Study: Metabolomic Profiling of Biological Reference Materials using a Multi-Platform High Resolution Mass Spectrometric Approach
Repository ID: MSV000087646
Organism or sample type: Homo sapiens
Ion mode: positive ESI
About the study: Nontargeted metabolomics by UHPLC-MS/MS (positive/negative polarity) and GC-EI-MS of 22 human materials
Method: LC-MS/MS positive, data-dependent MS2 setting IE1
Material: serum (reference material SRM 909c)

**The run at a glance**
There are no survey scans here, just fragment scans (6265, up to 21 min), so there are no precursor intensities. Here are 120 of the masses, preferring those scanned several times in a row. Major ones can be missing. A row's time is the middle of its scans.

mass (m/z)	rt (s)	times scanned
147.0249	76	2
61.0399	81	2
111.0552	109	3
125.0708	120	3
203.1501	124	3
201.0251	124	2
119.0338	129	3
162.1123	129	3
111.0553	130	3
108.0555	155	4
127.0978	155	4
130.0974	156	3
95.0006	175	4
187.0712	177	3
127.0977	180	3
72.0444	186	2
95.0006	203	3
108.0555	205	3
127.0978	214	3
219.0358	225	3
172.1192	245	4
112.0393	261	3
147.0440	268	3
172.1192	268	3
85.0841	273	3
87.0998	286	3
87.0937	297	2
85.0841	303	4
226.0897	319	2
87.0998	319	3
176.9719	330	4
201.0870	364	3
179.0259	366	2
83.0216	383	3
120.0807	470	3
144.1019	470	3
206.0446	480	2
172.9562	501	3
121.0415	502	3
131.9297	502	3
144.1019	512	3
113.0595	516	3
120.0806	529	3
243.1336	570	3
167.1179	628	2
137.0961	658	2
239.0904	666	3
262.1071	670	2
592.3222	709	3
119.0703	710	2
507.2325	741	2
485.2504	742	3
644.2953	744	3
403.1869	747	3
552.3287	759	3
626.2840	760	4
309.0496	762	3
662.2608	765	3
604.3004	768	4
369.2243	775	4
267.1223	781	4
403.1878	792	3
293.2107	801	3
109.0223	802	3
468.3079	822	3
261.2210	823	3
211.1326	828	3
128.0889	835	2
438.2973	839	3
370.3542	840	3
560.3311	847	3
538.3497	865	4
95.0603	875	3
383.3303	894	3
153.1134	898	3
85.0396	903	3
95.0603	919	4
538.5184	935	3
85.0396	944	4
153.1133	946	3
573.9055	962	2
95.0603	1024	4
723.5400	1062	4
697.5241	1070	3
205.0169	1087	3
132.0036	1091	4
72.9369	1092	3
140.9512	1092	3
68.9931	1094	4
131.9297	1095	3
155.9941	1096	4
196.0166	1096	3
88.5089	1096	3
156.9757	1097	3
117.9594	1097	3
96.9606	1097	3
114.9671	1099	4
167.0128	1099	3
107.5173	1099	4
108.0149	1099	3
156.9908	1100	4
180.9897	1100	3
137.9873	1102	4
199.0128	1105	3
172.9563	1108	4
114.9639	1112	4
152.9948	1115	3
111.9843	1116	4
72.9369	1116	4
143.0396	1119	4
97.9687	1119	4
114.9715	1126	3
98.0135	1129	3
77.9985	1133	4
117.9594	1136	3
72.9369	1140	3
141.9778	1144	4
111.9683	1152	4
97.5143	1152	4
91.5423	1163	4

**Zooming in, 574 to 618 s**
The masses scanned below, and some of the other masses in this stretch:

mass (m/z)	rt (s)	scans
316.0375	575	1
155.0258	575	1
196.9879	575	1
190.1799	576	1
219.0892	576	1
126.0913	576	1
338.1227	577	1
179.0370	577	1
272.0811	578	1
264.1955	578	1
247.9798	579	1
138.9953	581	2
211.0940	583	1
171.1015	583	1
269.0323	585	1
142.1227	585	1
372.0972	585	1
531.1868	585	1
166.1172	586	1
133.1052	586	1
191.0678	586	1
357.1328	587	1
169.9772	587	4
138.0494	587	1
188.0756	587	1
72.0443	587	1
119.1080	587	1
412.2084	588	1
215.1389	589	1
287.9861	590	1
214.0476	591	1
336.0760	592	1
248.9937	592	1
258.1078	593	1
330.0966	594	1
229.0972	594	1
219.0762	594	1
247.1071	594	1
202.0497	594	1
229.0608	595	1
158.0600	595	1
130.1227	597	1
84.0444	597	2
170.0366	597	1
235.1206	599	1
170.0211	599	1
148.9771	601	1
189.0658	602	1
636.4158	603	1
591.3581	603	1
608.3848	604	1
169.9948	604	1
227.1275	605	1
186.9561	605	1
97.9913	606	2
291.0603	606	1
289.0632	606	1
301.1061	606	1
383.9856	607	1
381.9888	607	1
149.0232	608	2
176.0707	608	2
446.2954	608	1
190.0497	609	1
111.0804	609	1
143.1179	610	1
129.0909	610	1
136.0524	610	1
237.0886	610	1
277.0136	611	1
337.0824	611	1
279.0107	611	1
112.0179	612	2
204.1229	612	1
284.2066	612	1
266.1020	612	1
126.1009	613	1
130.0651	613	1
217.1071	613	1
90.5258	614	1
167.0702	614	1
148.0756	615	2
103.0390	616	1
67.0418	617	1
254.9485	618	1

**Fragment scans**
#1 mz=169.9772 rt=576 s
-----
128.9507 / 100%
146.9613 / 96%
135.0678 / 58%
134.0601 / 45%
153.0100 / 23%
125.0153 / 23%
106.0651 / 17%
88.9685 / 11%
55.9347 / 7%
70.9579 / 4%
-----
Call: Likely inorganic or metal-containing ion. This scan alone may not settle the call.

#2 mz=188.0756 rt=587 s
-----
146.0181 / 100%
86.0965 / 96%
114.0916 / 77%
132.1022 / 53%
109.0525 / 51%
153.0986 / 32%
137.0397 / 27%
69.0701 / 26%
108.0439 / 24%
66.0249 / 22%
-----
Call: By mass alone: 114.0916 C6H12NO+, 86.0965 C5H12N+, 69.0701 C5H9+. Often a marker: 86.0965 (leucine or isoleucine immonium); isomers are possible.

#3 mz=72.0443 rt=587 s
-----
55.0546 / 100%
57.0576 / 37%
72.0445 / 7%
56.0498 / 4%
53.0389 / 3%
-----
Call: Best ion formula, uncertain: C3H6NO+.

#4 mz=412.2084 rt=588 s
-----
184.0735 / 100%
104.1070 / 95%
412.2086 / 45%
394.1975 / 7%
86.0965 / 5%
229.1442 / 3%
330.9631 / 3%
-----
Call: A weak lead: LPC 9:1;O, C17H34NO8P, [M+H]+.
Peak formulas, by exact mass:
  412.2086 C17H35NO8P+ precursor
  394.1975 C17H33NO7P+
  184.0735 C5H15NO4P+
  104.1070 C5H14NO+
  86.0965 C5H12N+

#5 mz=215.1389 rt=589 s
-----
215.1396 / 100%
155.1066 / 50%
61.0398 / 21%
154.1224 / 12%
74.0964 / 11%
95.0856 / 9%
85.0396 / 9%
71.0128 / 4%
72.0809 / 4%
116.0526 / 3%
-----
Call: Tentatively Dethiobiotin, CC1NC(=O)NC1CCCCCC(=O)O (C10H18N2O3, [M+H]+).
Structure candidates for C10H18N2O3 [M+H]+, most likely first:
  Dethiobiotin, CC1NC(=O)NC1CCCCCC(=O)O: 0.57
  not listed: 0.43
Peak formulas, by exact mass:
  215.1396 C10H19N2O3+ precursor
  155.1066 C9H15O2+
  154.1224 C9H16NO+
  95.0856 C7H11+
  85.0396 C3H5N2O+
  74.0964 C4H12N+
  72.0809 C4H10N+
  71.0128 C3H3O2+

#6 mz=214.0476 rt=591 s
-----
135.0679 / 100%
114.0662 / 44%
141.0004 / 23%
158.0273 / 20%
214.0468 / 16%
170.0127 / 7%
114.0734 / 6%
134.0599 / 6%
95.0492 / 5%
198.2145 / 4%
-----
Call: Tentatively (2-oxo-2,3-dihydro-1H-indol-3-yl)acetic acid, O=C(O)CC1C(O)=Nc2ccccc21 (C10H9NO3, [M+Na]+). Another ion of the same compound would help confirm this.
Peak formulas, by exact mass:
  214.0468 C10H9NNaO3+ precursor
  135.0679 C8H9NO+•
  134.0599 C8H8NO+
  95.0492 C6H7O+

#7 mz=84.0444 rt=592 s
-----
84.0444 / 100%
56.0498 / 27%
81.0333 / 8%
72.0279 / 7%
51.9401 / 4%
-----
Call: Likely formula C4H5NO ([M+H]+, ion C4H6NO+).
Peak formulas, by exact mass:
  84.0444 C4H6NO+ precursor
  56.0498 C3H6N+

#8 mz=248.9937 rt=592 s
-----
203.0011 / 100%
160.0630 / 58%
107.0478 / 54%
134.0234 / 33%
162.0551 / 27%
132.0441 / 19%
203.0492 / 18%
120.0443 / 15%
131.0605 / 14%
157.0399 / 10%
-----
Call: No confident match or formula.

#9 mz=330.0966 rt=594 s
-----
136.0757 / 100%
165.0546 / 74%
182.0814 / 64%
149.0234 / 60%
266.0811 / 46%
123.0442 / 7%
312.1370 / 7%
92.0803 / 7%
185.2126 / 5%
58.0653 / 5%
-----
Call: Likely O=C(O)c1ccccc1C(=O)NC(Cc1ccc(O)cc1)C(=O)O (C17H15NO6, [M+H]+).
Structure candidates for C17H15NO6 [M+H]+, most likely first:
  O=C(O)c1ccccc1C(=O)NC(Cc1ccc(O)cc1)C(=O)O: 0.72
  not listed: 0.28
Peak formulas, by exact mass:
  266.0811 C16H12NO3+
  182.0814 C9H12NO3+ (piece *NC(Cc1ccc(O)cc1)C(=O)O)
  165.0546 C9H9O3+ (piece *C(Cc1ccc(O)cc1)C(=O)O)
  149.0234 C8H5O3+ (piece *C(=O)c1ccccc1C(=O)O)
  136.0757 C8H10NO+ tyrosine immonium
  123.0442 C7H7O2+ (piece *c1ccccc1C(=O)O)
  58.0653 C3H8N+

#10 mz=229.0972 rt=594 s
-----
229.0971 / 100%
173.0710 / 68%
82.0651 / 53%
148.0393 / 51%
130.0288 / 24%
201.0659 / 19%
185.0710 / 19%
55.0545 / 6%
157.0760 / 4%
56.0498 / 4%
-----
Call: Best ion formula, uncertain: C13H13N2O2+.
Peak formulas, by exact mass:
  229.0971 C13H13N2O2+ precursor
  201.0659 C11H9N2O2+
  185.0710 C11H9N2O+
  173.0710 C10H9N2O+
  157.0760 C10H9N2+
  148.0393 C8H6NO2+
  82.0651 C5H8N+
  56.0498 C3H6N+
  55.0545 C4H7+

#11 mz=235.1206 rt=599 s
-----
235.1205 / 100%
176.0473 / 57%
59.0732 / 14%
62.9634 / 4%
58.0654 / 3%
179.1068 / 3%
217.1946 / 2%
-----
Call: Losses from the precursor: C3H9N to 176.0473. By mass alone: 58.0654 C3H8N+.

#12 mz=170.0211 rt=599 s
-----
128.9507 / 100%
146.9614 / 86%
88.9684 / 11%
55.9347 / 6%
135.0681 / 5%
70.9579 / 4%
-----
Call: Likely inorganic or metal-containing ion.

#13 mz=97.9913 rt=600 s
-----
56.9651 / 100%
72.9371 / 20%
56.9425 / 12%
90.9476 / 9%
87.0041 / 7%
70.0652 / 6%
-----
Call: Likely inorganic or metal-containing ion.

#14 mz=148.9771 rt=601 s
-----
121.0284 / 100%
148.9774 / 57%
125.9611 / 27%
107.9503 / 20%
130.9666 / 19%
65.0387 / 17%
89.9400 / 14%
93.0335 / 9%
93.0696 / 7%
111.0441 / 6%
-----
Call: Reads as iron adduct ion (FeC2H7NO3+).

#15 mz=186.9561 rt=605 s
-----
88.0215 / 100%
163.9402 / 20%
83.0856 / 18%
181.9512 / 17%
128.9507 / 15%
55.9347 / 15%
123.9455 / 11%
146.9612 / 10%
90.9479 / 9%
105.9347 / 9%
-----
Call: Likely inorganic or metal-containing ion.

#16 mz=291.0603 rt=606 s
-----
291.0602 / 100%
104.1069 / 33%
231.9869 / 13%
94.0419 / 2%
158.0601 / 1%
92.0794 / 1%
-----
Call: Losses from the precursor: C3H9N to 231.9869.

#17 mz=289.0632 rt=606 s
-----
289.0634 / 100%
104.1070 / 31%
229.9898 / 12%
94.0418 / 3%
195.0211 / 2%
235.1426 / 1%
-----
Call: Losses from the precursor: C3H9N to 229.9898.

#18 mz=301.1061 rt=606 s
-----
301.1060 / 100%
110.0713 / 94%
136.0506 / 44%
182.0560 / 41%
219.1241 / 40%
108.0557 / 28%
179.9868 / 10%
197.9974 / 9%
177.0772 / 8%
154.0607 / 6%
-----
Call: Best ion formula, uncertain: C17H17O5+. This scan alone may not settle the call.

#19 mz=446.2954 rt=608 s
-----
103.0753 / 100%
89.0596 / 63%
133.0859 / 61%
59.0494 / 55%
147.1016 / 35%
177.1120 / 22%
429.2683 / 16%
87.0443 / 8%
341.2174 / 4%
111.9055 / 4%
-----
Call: Likely nonaethylene glycol monomethyl ether, COCCOCCOCCOCCOCCOCCOCCOCCOCCO (C19H40O10, [M+NH4]+). Class: Organooxygen compounds.
Structure candidates for C19H40O10 [M+NH4]+, most likely first:
  nonaethylene glycol monomethyl ether, COCCOCCOCCOCCOCCOCCOCCOCCOCCO: 0.74
  not listed: 0.26
Peak formulas, by exact mass:
  429.2683 C19H41O10+
  341.2174 C15H33O8+
  177.1120 C8H17O4+
  147.1016 C7H15O3+ (piece *CCOCCOCCOC)
  133.0859 C6H13O3+
  103.0753 C5H11O2+ (piece *CCOCCOC)
  89.0596 C4H9O2+
  87.0443 C4H7O2+
  59.0494 C3H7O+

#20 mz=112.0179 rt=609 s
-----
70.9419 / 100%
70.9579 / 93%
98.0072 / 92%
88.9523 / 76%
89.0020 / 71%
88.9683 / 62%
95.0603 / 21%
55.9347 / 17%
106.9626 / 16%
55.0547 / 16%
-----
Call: Likely inorganic or metal-containing ion.

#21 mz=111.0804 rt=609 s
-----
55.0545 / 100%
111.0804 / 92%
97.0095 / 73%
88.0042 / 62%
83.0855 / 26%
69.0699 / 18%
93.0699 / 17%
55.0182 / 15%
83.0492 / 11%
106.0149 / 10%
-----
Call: Composition C7H11O+; not identified further.
Structure candidates for C7H12O2 [M+H-H2O]+, most likely first:
  2-heptenoic acid, CCCCC=CC(=O)O: 0.13
  5-propyloxolan-2-one, CCCC1CCC(=O)O1: 0.06
  not listed: 0.81
Peak formulas, by exact mass:
  111.0804 C7H11O+ precursor
  93.0699 C7H9+
  83.0855 C6H11+
  83.0492 C5H7O+
  69.0699 C5H9+
  55.0545 C4H7+
  55.0182 C3H3O+

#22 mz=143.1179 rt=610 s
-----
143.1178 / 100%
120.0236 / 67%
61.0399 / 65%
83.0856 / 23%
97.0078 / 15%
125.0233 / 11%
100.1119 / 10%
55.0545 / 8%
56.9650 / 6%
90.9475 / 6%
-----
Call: Best ion formula, uncertain: C7H15N2O+. Another ion of the same compound would help confirm this.
Peak formulas, by exact mass:
  143.1178 C7H15N2O+ precursor
  100.1119 C6H14N+
  83.0856 C6H11+
  55.0545 C4H7+

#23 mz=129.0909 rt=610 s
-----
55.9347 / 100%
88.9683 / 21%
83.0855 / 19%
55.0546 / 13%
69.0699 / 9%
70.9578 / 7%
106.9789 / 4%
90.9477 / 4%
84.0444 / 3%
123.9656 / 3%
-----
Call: Composition C7H13O2+; not identified further. This scan alone may not settle the call.

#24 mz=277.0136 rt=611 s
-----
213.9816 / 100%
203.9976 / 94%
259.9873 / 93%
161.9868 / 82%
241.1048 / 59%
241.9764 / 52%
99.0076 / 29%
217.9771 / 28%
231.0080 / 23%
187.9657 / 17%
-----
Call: Likely formula C10H10Cl2N2O3 ([M+H]+, ion C10H11Cl2N2O3+).
Structure candidates for C10H10Cl2N2O3 [M+H]+, most likely first:
  Nc1cc(Cl)c(Cl)cc1C(=O)CC(N)C(=O)O (in silico): 0.06
  Nc1c(Cl)cc(Cl)cc1C(=O)CC(N)C(=O)O (in silico): 0.06
  not listed: 0.88
Peak formulas, by exact mass:
  259.9873 C10H8Cl2NO3+
  241.9764 C10H6Cl2NO2+
  231.0080 C9H9Cl2N2O+
  217.9771 C8H6Cl2NO2+
  213.9816 C9H6Cl2NO+
  203.9976 C8H8Cl2NO+
  187.9657 C7H4Cl2NO+
  161.9868 C6H6Cl2N+
  99.0076 C4H3O3+

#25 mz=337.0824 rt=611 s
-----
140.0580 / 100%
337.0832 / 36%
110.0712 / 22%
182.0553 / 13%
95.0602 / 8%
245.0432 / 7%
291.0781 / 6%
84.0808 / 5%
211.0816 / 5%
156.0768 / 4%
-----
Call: By mass alone: 110.0712 C5H8N3+, 95.0602 C5H7N2+. Often a marker: 110.0712 (histidine immonium); isomers are possible.

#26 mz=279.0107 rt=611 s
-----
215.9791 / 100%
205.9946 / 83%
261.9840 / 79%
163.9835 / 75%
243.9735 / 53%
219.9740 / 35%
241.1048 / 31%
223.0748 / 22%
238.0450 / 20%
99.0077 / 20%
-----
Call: Best ion formula, uncertain: C10H11Cl2N2O3+. The selected precursor is its M+2 isotope peak.

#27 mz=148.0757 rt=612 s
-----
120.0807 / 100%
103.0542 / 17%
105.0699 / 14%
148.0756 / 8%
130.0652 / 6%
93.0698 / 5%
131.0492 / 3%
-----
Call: Composition C9H10NO+; not identified further.
Peak formulas, by exact mass:
  148.0756 C9H10NO+ precursor
  130.0652 C9H8N+
  120.0807 C8H10N+
  105.0699 C8H9+
  103.0542 C8H7+
  93.0698 C7H9+

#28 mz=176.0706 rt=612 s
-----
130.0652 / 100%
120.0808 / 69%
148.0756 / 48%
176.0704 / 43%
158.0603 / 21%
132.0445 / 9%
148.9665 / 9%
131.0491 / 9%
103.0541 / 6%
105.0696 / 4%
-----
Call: Likely formula C10H9NO2 ([M+H]+, ion C10H10NO2+).
Peak formulas, by exact mass:
  176.0704 C10H10NO2+ precursor
  158.0603 C10H8NO+
  148.0756 C9H10NO+
  132.0445 C8H6NO+
  131.0491 C9H7O+
  130.0652 C9H8N+
  120.0808 C8H10N+
  103.0541 C8H7+

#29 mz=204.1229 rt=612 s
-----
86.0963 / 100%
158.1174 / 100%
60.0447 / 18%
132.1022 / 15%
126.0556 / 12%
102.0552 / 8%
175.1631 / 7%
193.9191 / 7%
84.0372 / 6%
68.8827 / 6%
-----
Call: Composition C9H18NO4+; not identified further.
Peak formulas, by exact mass:
  158.1174 C8H16NO2+
  132.1022 C6H14NO2+
  126.0556 C6H8NO2+
  102.0552 C4H8NO2+
  86.0963 C5H12N+
  60.0447 C2H6NO+

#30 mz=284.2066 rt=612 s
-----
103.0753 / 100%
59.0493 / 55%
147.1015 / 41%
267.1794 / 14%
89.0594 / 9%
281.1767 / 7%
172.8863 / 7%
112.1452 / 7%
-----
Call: Likely 2,5,8,11,14,17-Hexaoxaoctadecane, COCCOCCOCCOCCOCCOC (C12H26O6, [M+NH4]+). Class: Organooxygen compounds.
Structure candidates for C12H26O6 [M+NH4]+, most likely first:
  2,5,8,11,14,17-Hexaoxaoctadecane, COCCOCCOCCOCCOCCOC: 0.85
  not listed: 0.15
Peak formulas, by exact mass:
  267.1794 C12H27O6+
  147.1015 C7H15O3+ (piece *CCOCCOCCOC)
  103.0753 C5H11O2+ (piece *CCOCCOC)
  89.0594 C4H9O2+ (piece *COCCOC)
  59.0493 C3H7O+

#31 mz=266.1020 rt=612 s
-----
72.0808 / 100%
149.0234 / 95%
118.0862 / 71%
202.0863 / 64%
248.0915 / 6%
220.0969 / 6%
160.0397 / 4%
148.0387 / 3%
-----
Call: Likely formula C13H15NO5 ([M+H]+, ion C13H16NO5+).
Structure candidates for C13H15NO5 [M+H]+, most likely first:
  2-(1-carboxybutylcarbamoyl)benzoic acid, CCCC(NC(=O)c1ccccc1C(=O)O)C(=O)O: 0.18
  2-[(1-carboxy-2-methylpropyl)carbamoyl]benzoic acid, CC(C)C(NC(=O)c1ccccc1C(=O)O)C(=O)O: 0.10
  not listed: 0.72
Peak formulas, by exact mass:
  248.0915 C13H14NO4+
  220.0969 C12H14NO3+
  202.0863 C12H12NO2+
  149.0234 C8H5O3+
  118.0862 C5H12NO2+
  72.0808 C4H10N+

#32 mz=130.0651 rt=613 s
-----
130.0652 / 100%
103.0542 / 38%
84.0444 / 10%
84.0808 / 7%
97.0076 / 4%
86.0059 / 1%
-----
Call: Composition C9H8N+; not identified further.
Peak formulas, by exact mass:
  130.0652 C9H8N+ precursor
  103.0542 C8H7+

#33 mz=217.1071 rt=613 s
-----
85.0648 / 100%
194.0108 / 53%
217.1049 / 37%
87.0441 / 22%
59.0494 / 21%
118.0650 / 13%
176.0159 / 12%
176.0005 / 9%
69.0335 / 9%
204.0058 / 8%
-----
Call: Losses from the precursor: C5H8O4 to 85.0648. By mass alone: 118.0650 C8H8N+, 87.0441 C4H7O2+, 85.0648 C5H9O+, 69.0335 C4H5O+, 59.0494 C3H7O+.

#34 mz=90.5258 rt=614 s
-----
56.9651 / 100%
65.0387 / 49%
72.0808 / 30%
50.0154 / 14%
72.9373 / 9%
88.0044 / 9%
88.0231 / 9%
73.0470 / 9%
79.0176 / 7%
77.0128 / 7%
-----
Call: Unassigned.

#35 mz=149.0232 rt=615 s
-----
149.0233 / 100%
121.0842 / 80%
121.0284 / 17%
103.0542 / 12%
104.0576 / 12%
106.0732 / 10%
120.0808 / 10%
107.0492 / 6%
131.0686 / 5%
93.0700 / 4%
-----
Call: Losses from the precursor: CO to 121.0284.

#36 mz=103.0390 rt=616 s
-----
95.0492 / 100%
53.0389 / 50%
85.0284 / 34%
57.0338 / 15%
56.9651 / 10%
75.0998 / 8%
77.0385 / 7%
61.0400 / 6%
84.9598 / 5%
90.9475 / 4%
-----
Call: Likely formula C4H6O3 ([M+H]+, ion C4H7O3+).

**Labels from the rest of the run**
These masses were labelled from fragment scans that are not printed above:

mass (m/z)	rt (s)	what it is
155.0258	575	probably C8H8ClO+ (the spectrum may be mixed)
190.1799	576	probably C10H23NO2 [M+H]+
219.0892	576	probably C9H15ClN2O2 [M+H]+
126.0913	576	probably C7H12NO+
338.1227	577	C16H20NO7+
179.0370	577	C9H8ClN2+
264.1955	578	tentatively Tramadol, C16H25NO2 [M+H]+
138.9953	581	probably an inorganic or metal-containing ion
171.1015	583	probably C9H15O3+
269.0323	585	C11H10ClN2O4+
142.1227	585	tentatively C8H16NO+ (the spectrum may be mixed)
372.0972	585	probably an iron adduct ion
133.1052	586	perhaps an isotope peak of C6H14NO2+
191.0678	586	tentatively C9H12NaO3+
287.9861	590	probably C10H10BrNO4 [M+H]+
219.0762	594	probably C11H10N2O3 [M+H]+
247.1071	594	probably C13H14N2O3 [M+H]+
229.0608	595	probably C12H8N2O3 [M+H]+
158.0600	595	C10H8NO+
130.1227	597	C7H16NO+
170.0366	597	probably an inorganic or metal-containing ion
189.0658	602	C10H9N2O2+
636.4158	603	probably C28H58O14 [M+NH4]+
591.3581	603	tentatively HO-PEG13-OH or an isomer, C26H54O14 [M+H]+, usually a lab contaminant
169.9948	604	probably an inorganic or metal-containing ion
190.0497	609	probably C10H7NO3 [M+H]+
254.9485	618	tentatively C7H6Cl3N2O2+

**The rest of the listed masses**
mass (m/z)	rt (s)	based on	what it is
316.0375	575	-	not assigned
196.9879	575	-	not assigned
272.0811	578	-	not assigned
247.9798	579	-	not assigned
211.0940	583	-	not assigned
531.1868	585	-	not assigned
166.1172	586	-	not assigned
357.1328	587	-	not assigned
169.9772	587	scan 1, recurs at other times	probably an inorganic or metal-containing ion (perhaps background, or a peak's tail)
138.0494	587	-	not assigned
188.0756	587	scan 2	not assigned
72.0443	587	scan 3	tentatively C3H6NO+
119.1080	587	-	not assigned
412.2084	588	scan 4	tentatively LPC 9:1;O, C17H34NO8P [M+H]+
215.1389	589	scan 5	tentatively Dethiobiotin, C10H18N2O3 [M+H]+
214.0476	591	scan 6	tentatively (2-oxo-2,3-dihydro-1H-indol-3-yl)acetic acid, C10H9NO3 [M+Na]+
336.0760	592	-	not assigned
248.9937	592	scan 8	not assigned
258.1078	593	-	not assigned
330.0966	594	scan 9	likely O=C(O)c1ccccc1C(=O)NC(Cc1ccc(O)cc1)C(=O)O, C17H15NO6 [M+H]+
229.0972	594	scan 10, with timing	probably [M+H-H2O]+ of the molecule that gives 247.1071 (C13H14N2O3)
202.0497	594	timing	probably [M+H-NH3]+ of the molecule that gives 219.0762 (C11H10N2O3)
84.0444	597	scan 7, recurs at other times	probably C4H5NO [M+H]+ (perhaps background, or a peak's tail)
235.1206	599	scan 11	not assigned
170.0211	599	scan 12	probably an inorganic or metal-containing ion
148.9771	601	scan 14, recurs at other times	probably an iron adduct ion (perhaps background, or a peak's tail)
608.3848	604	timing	probably [M+NH4]+ of the molecule that gives 591.3581 (tentatively HO-PEG13-OH or an isomer), usually a lab contaminant
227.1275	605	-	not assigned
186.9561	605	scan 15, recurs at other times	probably an inorganic or metal-containing ion (perhaps background, or a peak's tail)
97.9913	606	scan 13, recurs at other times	probably an inorganic or metal-containing ion (perhaps background, or a peak's tail)
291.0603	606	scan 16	not assigned
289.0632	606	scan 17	not assigned
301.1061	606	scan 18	tentatively C17H17O5+
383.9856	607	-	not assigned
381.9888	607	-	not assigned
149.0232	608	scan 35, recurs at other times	not assigned (perhaps background, or a peak's tail)
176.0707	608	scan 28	probably C10H9NO2 [M+H]+
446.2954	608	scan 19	likely nonaethylene glycol monomethyl ether, C19H40O10 [M+NH4]+, usually a lab contaminant
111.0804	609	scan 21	C7H11O+
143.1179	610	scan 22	tentatively C7H15N2O+
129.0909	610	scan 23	probably C7H13O2+
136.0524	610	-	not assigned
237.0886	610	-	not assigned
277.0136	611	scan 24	probably C10H10Cl2N2O3 [M+H]+
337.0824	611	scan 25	not assigned
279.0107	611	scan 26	perhaps an isotope peak of C10H11Cl2N2O3+
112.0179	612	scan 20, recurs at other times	probably an inorganic or metal-containing ion (perhaps background, or a peak's tail)
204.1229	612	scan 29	C9H18NO4+
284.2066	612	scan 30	likely 2,5,8,11,14,17-Hexaoxaoctadecane, C12H26O6 [M+NH4]+, usually a lab contaminant
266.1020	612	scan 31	probably C13H15NO5 [M+H]+
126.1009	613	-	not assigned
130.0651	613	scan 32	C9H8N+
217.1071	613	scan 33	not assigned
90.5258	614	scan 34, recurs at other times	not assigned (perhaps background, or a peak's tail)
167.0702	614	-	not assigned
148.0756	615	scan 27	C9H10NO+
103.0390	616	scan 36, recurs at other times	probably C4H6O3 [M+H]+ (perhaps background, or a peak's tail)
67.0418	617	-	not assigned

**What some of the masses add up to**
- At 594 s, 2 masses probably come from one molecule, C11H10N2O3: 219.0762 [M+H]+ and 202.0497 [M+H-NH3]+.
- At 594 s, 2 masses probably come from one molecule, C13H14N2O3: 247.1071 [M+H]+ and 229.0972 [M+H-H2O]+.
- At 603 s, 2 masses probably come from one molecule, tentatively HO-PEG13-OH or an isomer (C26H54O14), usually a lab contaminant: 591.3581 [M+H]+ and 608.3848 [M+NH4]+.